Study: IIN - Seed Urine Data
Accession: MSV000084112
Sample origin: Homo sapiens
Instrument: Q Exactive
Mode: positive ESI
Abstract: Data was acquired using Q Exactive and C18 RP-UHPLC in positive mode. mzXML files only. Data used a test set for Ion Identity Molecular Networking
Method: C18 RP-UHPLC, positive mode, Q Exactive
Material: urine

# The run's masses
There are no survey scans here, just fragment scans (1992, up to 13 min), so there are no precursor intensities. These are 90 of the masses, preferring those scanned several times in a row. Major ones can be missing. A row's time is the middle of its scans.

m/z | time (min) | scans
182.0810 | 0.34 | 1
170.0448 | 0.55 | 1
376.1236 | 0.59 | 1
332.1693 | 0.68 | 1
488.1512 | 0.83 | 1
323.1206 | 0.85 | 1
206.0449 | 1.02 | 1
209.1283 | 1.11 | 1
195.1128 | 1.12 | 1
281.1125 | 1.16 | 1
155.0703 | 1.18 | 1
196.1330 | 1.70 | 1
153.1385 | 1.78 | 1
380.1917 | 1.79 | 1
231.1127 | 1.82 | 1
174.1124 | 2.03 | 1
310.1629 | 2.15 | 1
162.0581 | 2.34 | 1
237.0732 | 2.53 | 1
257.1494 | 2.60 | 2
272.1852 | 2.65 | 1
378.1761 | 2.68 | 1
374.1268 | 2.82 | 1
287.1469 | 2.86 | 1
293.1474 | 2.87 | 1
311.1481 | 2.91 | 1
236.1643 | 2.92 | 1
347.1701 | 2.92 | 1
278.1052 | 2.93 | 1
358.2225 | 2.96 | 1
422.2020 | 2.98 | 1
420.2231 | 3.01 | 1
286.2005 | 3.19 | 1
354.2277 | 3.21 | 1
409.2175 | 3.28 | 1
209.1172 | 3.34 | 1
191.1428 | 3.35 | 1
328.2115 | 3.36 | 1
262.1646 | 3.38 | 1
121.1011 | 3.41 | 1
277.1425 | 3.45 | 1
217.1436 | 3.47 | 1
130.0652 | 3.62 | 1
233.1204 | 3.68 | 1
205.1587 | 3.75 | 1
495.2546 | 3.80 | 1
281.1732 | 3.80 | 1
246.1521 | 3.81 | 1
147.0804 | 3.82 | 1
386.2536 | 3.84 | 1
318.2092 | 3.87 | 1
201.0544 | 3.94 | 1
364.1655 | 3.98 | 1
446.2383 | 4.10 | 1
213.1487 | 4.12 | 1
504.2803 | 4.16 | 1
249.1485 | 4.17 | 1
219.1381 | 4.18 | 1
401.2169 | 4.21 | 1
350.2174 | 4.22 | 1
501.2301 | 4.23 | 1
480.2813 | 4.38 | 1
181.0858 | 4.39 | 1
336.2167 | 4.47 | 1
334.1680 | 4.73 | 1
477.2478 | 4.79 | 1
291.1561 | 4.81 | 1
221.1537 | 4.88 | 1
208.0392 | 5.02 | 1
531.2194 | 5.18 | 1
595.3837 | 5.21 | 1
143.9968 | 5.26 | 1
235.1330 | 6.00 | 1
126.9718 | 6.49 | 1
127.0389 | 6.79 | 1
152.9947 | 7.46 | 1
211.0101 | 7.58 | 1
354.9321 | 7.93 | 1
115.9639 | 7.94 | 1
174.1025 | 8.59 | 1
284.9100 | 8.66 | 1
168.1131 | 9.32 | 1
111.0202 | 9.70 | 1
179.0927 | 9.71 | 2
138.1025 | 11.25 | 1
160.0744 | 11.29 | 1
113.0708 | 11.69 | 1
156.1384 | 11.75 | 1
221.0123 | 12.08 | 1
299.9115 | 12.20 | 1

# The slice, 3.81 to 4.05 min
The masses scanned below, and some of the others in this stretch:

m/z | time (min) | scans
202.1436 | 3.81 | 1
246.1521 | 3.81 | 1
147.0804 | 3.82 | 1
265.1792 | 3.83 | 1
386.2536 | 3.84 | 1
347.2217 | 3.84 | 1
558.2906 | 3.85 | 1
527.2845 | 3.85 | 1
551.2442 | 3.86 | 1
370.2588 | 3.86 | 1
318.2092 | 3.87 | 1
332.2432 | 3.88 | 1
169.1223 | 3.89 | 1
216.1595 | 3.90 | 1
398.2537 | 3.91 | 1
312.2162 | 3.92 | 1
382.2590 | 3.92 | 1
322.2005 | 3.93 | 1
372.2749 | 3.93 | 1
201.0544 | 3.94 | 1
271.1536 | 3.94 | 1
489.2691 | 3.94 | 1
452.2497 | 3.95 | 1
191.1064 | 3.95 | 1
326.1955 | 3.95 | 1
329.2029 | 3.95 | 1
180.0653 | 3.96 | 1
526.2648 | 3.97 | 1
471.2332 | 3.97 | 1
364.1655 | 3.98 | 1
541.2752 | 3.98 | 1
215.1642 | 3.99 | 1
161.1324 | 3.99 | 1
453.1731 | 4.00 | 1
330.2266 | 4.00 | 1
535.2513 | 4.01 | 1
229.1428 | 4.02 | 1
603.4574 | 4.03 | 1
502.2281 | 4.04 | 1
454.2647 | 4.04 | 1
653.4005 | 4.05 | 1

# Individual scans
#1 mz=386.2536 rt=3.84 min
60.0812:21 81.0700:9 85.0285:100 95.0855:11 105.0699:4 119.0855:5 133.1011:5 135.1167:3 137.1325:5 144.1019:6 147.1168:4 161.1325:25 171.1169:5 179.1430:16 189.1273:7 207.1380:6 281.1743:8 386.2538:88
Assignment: acylcarnitine; CAR 13:2;O2; C20H35NO6; [M+H]+. The places of the oxygens and of any double bond are not determined.
Annotated peaks:
  60.0812 C3H10N+
  81.0700 C6H9+
  85.0285 C4H5O2+
  95.0855 C7H11+
  105.0699 C8H9+
  119.0855 C9H11+
  133.1011 C10H13+
  137.1325 C10H17+
  144.1019 C7H14NO2+
  161.1325 C12H17+
  171.1169 C13H15+
  179.1430 C12H19O+
  189.1273 C13H17O+
  207.1380 C13H19O2+
  281.1743 C16H25O4+
  386.2538 C20H36NO6+ precursor

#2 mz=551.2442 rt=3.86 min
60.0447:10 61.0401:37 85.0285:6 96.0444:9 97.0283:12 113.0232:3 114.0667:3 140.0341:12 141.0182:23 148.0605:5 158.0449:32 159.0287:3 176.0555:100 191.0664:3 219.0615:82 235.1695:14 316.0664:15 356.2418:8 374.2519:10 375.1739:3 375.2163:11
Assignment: Formula candidates: C23H39N2O13+ 0.78. Under C23H39N2O13+: peaks explained: 375.2163 C22H31O5+, 356.2418 C19H34NO5+, 316.0664 C12H14NO9+, 235.1695 C15H23O2+, 219.0615 C7H11N2O6+, 176.0555 C6H10NO5+, 158.0449 C6H8NO4+, 148.0605 C5H10NO4+, 141.0182 C6H5O4+, 140.0341 C6H6NO3+, 97.0283 C5H5O2+, 96.0444 C5H6NO+, 85.0285 C4H5O2+, 60.0447 C2H6NO+.

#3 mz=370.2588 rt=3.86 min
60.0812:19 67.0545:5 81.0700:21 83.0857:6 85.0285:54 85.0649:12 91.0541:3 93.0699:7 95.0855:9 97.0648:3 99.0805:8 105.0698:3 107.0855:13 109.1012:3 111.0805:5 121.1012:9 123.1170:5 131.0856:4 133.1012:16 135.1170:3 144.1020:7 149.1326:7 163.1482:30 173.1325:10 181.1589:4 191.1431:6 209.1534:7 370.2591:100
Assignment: Level 3: CAR 13:2;O | C20H35NO5 | [M+H]+.
Annotated peaks:
  60.0812 C3H10N+
  67.0545 C5H7+
  81.0700 C6H9+
  83.0857 C6H11+
  85.0285 C4H5O2+
  85.0649 C5H9O+
  91.0541 C7H7+
  93.0699 C7H9+
  95.0855 C7H11+
  97.0648 C6H9O+
  99.0805 C6H11O+
  105.0698 C8H9+
  107.0855 C8H11+
  109.1012 C8H13+
  111.0805 C7H11O+
  121.1012 C9H13+
  123.1170 C9H15+
  131.0856 C10H11+
  133.1012 C10H13+
  135.1170 C10H15+
  144.1020 C7H14NO2+
  149.1326 C11H17+
  163.1482 C12H19+
  173.1325 C13H17+
  181.1589 C12H21O+
  191.1431 C13H19O+
  209.1534 C13H21O2+
  370.2591 C20H36NO5+ precursor

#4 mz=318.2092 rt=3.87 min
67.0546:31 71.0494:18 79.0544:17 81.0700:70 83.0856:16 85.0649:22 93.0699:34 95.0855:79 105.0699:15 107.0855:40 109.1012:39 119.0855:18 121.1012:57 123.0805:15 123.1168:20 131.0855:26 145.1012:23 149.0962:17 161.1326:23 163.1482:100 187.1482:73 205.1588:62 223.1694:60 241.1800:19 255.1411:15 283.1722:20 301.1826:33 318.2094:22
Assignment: C16H32NO3S+; most likely C16H28O3S as [M+NH4]+. No structure assigned.
Annotated peaks:
  67.0546 C5H7+
  71.0494 C4H7O+
  79.0544 C6H7+
  81.0700 C6H9+
  83.0856 C6H11+
  85.0649 C5H9O+
  93.0699 C7H9+
  95.0855 C7H11+
  105.0699 C8H9+
  107.0855 C8H11+
  109.1012 C8H13+
  119.0855 C9H11+
  121.1012 C9H13+
  123.0805 C8H11O+
  123.1168 C9H15+
  131.0855 C10H11+
  145.1012 C11H13+
  149.0962 C10H13O+
  161.1326 C12H17+
  163.1482 C12H19+
  187.1482 C14H19+
  205.1588 C14H21O+
  223.1694 C14H23O2+
  241.1800 C14H25O3+ (C2H7NS lost)
  255.1411 C14H23O2S+
  283.1722 C16H27O2S+ (H2O + NH3 lost)
  301.1826 C16H29O3S+ (NH3 lost)
  318.2094 C16H32NO3S+ precursor

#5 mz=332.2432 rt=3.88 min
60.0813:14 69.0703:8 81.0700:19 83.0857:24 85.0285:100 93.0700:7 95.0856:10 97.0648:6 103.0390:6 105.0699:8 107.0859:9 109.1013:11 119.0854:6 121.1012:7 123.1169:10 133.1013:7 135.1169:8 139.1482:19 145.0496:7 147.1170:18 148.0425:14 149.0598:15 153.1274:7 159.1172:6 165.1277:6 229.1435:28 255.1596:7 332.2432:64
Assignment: CAR 10:0;O, C17H33NO5, [M+H]+; acylcarnitine by its class-specific fragments. The places of the oxygens and of any double bond are not determined.
Annotated peaks:
  60.0813 C3H10N+
  69.0703 C5H9+
  81.0700 C6H9+
  83.0857 C6H11+
  85.0285 C4H5O2+
  93.0700 C7H9+
  95.0856 C7H11+
  97.0648 C6H9O+
  103.0390 C4H7O3+
  105.0699 C8H9+
  107.0859 C8H11+
  109.1013 C8H13+
  119.0854 C9H11+
  121.1012 C9H13+
  123.1169 C9H15+
  133.1013 C10H13+
  135.1169 C10H15+
  139.1482 C10H19+
  145.0496 C6H9O4+
  147.1170 C11H15+
  149.0598 C9H9O2+
  153.1274 C10H17O+
  159.1172 C12H15+
  165.1277 C11H17O+
  229.1435 C12H21O4+
  255.1596 C14H23O4+
  332.2432 C17H34NO5+ precursor

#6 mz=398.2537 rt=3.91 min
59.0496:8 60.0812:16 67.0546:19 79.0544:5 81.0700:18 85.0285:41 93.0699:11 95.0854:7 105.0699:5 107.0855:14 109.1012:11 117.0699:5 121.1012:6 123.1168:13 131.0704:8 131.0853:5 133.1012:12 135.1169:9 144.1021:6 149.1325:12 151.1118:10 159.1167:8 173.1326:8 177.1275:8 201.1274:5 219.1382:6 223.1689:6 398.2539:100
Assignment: acylcarnitine; CAR 14:3;O2; C21H35NO6; [M+H]+.
Annotated peaks:
  59.0496 C3H7O+
  60.0812 C3H10N+
  67.0546 C5H7+
  79.0544 C6H7+
  81.0700 C6H9+
  85.0285 C4H5O2+
  93.0699 C7H9+
  95.0854 C7H11+
  105.0699 C8H9+
  107.0855 C8H11+
  109.1012 C8H13+
  117.0699 C9H9+
  121.1012 C9H13+
  123.1168 C9H15+
  131.0704 C6H11O3+
  131.0853 C10H11+
  133.1012 C10H13+
  135.1169 C10H15+
  144.1021 C7H14NO2+
  149.1325 C11H17+
  151.1118 C10H15O+
  159.1167 C12H15+
  173.1326 C13H17+
  177.1275 C12H17O+
  201.1274 C14H17O+
  219.1382 C14H19O2+
  223.1689 C14H23O2+
  398.2539 C21H36NO6+ precursor

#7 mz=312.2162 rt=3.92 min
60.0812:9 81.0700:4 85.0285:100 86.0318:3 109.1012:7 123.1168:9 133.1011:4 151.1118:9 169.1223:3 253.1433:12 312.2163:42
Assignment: Level 3: CAR 10:2 | C17H29NO4 | [M+H]+.
Annotated peaks:
  60.0812 C3H10N+
  85.0285 C4H5O2+
  109.1012 C8H13+
  123.1168 C9H15+
  133.1011 C10H13+
  151.1118 C10H15O+
  253.1433 C14H21O4+ (C3H9N lost)
  312.2163 C17H30NO4+ precursor

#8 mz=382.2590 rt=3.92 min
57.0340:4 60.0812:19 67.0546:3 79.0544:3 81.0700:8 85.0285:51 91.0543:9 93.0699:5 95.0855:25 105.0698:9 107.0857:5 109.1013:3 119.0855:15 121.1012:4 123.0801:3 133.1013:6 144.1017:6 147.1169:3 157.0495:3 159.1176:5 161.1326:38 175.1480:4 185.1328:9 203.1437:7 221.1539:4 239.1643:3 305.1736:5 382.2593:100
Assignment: acylcarnitine; CAR 14:3;O; C21H35NO5; [M+H]+.
Annotated peaks:
  57.0340 C3H5O+
  60.0812 C3H10N+
  67.0546 C5H7+
  79.0544 C6H7+
  81.0700 C6H9+
  85.0285 C4H5O2+
  91.0543 C7H7+
  93.0699 C7H9+
  95.0855 C7H11+
  105.0698 C8H9+
  107.0857 C8H11+
  109.1013 C8H13+
  119.0855 C9H11+
  121.1012 C9H13+
  123.0801 C8H11O+
  133.1013 C10H13+
  144.1017 C7H14NO2+
  147.1169 C11H15+
  157.0495 C7H9O4+
  159.1176 C12H15+
  161.1326 C12H17+
  175.1480 C13H19+
  185.1328 C14H17+
  203.1437 C14H19O+
  221.1539 C14H21O2+
  239.1643 C14H23O3+
  305.1736 C18H25O4+
  382.2593 C21H36NO5+ precursor

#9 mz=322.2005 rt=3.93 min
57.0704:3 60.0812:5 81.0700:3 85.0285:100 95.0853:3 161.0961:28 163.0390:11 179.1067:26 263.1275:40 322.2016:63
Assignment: The ion is C18H28NO4+.
Annotated peaks:
  60.0812 C3H10N+
  85.0285 C4H5O2+
  161.0961 C11H13O+
  163.0390 C9H7O3+
  179.1067 C11H15O2+
  263.1275 C15H19O4+ (C3H9N lost)
  322.2016 C18H28NO4+ precursor

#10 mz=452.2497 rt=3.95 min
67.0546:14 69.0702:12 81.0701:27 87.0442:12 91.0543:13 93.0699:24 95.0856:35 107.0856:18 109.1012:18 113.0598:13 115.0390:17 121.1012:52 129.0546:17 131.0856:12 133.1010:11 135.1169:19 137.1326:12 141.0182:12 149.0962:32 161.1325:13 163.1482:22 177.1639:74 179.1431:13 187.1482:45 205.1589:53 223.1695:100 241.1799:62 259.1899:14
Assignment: C20H38NO10+; most likely C20H34O10 as [M+NH4]+. No structure assigned.
Annotated peaks:
  67.0546 C5H7+
  69.0702 C5H9+
  81.0701 C6H9+
  87.0442 C4H7O2+
  91.0543 C7H7+
  93.0699 C7H9+
  95.0856 C7H11+
  107.0856 C8H11+
  109.1012 C8H13+
  113.0598 C6H9O2+
  115.0390 C5H7O3+
  121.1012 C9H13+
  129.0546 C6H9O3+
  131.0856 C10H11+
  133.1010 C10H13+
  135.1169 C10H15+
  137.1326 C10H17+
  141.0182 C6H5O4+
  149.0962 C10H13O+
  161.1325 C12H17+
  163.1482 C12H19+
  177.1639 C13H21+
  179.1431 C12H19O+
  187.1482 C14H19+
  205.1589 C14H21O+
  223.1695 C14H23O2+
  241.1799 C14H25O3+
  259.1899 C14H27O4+

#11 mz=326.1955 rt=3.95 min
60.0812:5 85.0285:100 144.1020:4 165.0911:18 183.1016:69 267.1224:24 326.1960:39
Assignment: acylcarnitine; CAR 10:3;O; C17H27NO5; [M+H]+.
Annotated peaks:
  60.0812 C3H10N+
  85.0285 C4H5O2+
  165.0911 C10H13O2+
  183.1016 C10H15O3+
  267.1224 C14H19O5+ (C3H9N lost)
  326.1960 C17H28NO5+ precursor

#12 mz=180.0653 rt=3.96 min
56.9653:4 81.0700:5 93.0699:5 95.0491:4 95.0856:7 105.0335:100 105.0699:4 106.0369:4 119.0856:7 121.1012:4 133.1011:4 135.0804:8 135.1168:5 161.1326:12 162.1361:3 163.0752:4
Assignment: The ion is C9H10NO3+. Possibly formed in the source.
Annotated peaks:
  81.0700 C6H9+ (C3HNO3 lost)
  93.0699 C7H9+ (C2HNO3 lost)
  105.0335 C7H5O+ (C2H5NO2 lost)

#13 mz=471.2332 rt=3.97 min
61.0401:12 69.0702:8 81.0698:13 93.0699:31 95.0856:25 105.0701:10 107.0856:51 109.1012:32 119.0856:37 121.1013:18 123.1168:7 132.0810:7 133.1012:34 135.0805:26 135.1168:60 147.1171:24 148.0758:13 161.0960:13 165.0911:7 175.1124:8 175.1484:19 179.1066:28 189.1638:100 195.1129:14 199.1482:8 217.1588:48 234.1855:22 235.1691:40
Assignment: Formula candidates: C22H35N2O9+ 0.66. Under C22H35N2O9+: fragments: 235.1691 C15H23O2+, 234.1855 C15H24NO+, 217.1588 C15H21O+, 199.1482 C15H19+, 195.1129 C10H15N2O2+, 189.1638 C14H21+, 179.1066 C11H15O2+, 175.1484 C13H19+, 175.1124 C12H15O+, 165.0911 C10H13O2+, 161.0960 C11H13O+, 148.0758 C9H10NO+, 147.1171 C11H15+, 135.1168 C10H15+, 135.0805 C9H11O+, 133.1012 C10H13+, 132.0810 C9H10N+, 123.1168 C9H15+, 121.1013 C9H13+, 119.0856 C9H11+, 109.1012 C8H13+, 107.0856 C8H11+, 105.0701 C8H9+, 95.0856 C7H11+, 93.0699 C7H9+, 81.0698 C6H9+, 69.0702 C5H9+.

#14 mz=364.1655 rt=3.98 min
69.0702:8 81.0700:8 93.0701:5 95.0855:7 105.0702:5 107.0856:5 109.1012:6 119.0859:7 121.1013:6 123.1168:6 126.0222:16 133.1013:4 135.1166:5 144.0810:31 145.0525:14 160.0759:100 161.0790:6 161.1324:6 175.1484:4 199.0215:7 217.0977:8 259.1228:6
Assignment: C21H22N3O3+; most likely C21H21N3O3 as [M+H]+. No structure assigned.
Annotated peaks:
  69.0702 C5H9+
  81.0700 C6H9+
  93.0701 C7H9+
  95.0855 C7H11+
  105.0702 C8H9+
  107.0856 C8H11+
  109.1012 C8H13+
  119.0859 C9H11+
  121.1013 C9H13+
  123.1168 C9H15+
  133.1013 C10H13+
  135.1166 C10H15+
  144.0810 C10H10N+
  145.0525 C9H7NO+•
  160.0759 C10H10NO+
  161.1324 C12H17+
  217.0977 C12H13N2O2+
  259.1228 C18H15N2+

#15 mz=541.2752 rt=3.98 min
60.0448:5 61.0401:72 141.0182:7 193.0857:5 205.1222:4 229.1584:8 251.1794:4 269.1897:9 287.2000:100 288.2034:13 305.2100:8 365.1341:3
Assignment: Tentative composition C26H41N2O10+. Another ion of the same compound would help confirm this.
Annotated peaks:
  60.0448 C2H6NO+
  141.0182 C6H5O4+
  193.0857 C11H13O3+
  229.1584 C16H21O+
  269.1897 C19H25O+
  287.2000 C19H27O2+
  305.2100 C19H29O3+

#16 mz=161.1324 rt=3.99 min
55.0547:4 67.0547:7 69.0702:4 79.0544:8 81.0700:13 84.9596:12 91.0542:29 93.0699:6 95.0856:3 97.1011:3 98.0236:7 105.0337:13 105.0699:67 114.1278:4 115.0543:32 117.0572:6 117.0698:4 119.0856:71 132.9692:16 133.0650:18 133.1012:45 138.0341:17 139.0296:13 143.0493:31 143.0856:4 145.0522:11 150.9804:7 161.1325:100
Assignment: Tentative composition C12H17+. This scan alone may not settle the call.
Annotated peaks:
  55.0547 C4H7+
  67.0547 C5H7+ (C7H10 lost)
  69.0702 C5H9+ (C7H8 lost)
  79.0544 C6H7+ (C6H10 lost)
  81.0700 C6H9+ (C6H8 lost)
  91.0542 C7H7+ (C5H10 lost)
  93.0699 C7H9+ (C5H8 lost)
  95.0856 C7H11+ (C5H6 lost)
  97.1011 C7H13+ (C5H4 lost)
  105.0699 C8H9+ (C4H8 lost)
  117.0698 C9H9+ (C3H8 lost)
  119.0856 C9H11+ (C3H6 lost)
  133.1012 C10H13+ (C2H4 lost)
  161.1325 C12H17+ precursor

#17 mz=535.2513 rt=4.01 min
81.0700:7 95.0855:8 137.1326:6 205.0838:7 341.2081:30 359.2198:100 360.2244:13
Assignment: C26H40NaO10+; most likely C26H40O10 as [M+Na]+. No structure assigned.
Annotated peaks:
  81.0700 C6H9+
  95.0855 C7H11+
  137.1326 C10H17+
  205.0838 C10H14NaO3+
  341.2081 C20H30NaO3+
  359.2198 C20H32NaO4+

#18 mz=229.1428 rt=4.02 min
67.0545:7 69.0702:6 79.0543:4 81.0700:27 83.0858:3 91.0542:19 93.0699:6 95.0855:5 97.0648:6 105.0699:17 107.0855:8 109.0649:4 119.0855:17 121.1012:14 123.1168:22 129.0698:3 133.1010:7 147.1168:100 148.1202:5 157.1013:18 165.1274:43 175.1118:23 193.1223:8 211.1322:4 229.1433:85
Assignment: Lipid FA 12:2;O2 (C12H20O4, [M+H]+), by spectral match. Compound class: fatty acid.
Annotated peaks:
  67.0545 C5H7+
  69.0702 C5H9+
  79.0543 C6H7+
  81.0700 C6H9+
  83.0858 C6H11+
  91.0542 C7H7+
  93.0699 C7H9+
  95.0855 C7H11+
  97.0648 C6H9O+
  105.0699 C8H9+
  107.0855 C8H11+
  109.0649 C7H9O+
  119.0855 C9H11+
  121.1012 C9H13+
  123.1168 C9H15+
  129.0698 C10H9+
  133.1010 C10H13+
  147.1168 C11H15+
  157.1013 C12H13+
  165.1274 C11H17O+ (CH2O2 + H2O lost)
  175.1118 C12H15O+ (3 H2O lost)
  193.1223 C12H17O2+ (2 H2O lost)
  229.1433 C12H21O4+ precursor

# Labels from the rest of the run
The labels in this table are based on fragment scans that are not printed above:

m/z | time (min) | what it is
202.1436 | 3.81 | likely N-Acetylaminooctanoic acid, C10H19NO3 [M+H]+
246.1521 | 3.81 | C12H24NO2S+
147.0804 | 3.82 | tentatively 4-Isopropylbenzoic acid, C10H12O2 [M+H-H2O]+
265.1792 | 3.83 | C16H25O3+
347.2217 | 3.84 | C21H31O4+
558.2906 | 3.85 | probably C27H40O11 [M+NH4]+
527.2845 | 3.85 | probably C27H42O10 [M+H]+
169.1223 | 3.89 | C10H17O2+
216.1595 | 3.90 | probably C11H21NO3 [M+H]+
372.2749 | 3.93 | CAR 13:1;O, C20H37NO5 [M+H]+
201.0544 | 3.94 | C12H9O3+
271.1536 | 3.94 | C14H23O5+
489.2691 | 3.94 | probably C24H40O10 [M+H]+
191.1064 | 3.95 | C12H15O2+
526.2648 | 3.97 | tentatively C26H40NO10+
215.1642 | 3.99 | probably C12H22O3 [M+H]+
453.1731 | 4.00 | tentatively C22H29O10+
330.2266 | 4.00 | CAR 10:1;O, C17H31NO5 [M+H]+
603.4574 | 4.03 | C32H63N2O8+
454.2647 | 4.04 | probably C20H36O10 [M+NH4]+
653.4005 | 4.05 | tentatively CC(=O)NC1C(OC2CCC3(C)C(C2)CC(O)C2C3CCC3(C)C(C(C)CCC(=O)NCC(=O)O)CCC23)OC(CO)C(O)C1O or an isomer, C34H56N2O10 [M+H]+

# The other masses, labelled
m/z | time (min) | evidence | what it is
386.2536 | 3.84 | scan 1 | CAR 13:2;O2, C20H35NO6 [M+H]+
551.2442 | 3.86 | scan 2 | no label
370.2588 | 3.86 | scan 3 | CAR 13:2;O, C20H35NO5 [M+H]+
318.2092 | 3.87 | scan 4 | probably C16H28O3S [M+NH4]+
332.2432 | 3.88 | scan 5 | CAR 10:0;O, C17H33NO5 [M+H]+
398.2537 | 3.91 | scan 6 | CAR 14:3;O2, C21H35NO6 [M+H]+
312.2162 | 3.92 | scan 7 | CAR 10:2, C17H29NO4 [M+H]+
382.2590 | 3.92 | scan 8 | CAR 14:3;O, C21H35NO5 [M+H]+
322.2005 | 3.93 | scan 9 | C18H28NO4+
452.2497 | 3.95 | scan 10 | probably C20H34O10 [M+NH4]+
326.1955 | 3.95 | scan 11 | CAR 10:3;O, C17H27NO5 [M+H]+
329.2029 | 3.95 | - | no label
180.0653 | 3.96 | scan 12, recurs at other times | probably C9H10NO3+ (perhaps background, or a peak's tail)
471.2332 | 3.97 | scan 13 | no label
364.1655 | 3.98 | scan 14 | probably C21H21N3O3 [M+H]+
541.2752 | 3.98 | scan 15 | tentatively C26H41N2O10+
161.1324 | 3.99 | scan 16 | tentatively C12H17+
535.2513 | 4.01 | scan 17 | probably C26H40O10 [M+Na]+
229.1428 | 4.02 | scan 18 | putatively FA 12:2;O2, C12H20O4 [M+H]+
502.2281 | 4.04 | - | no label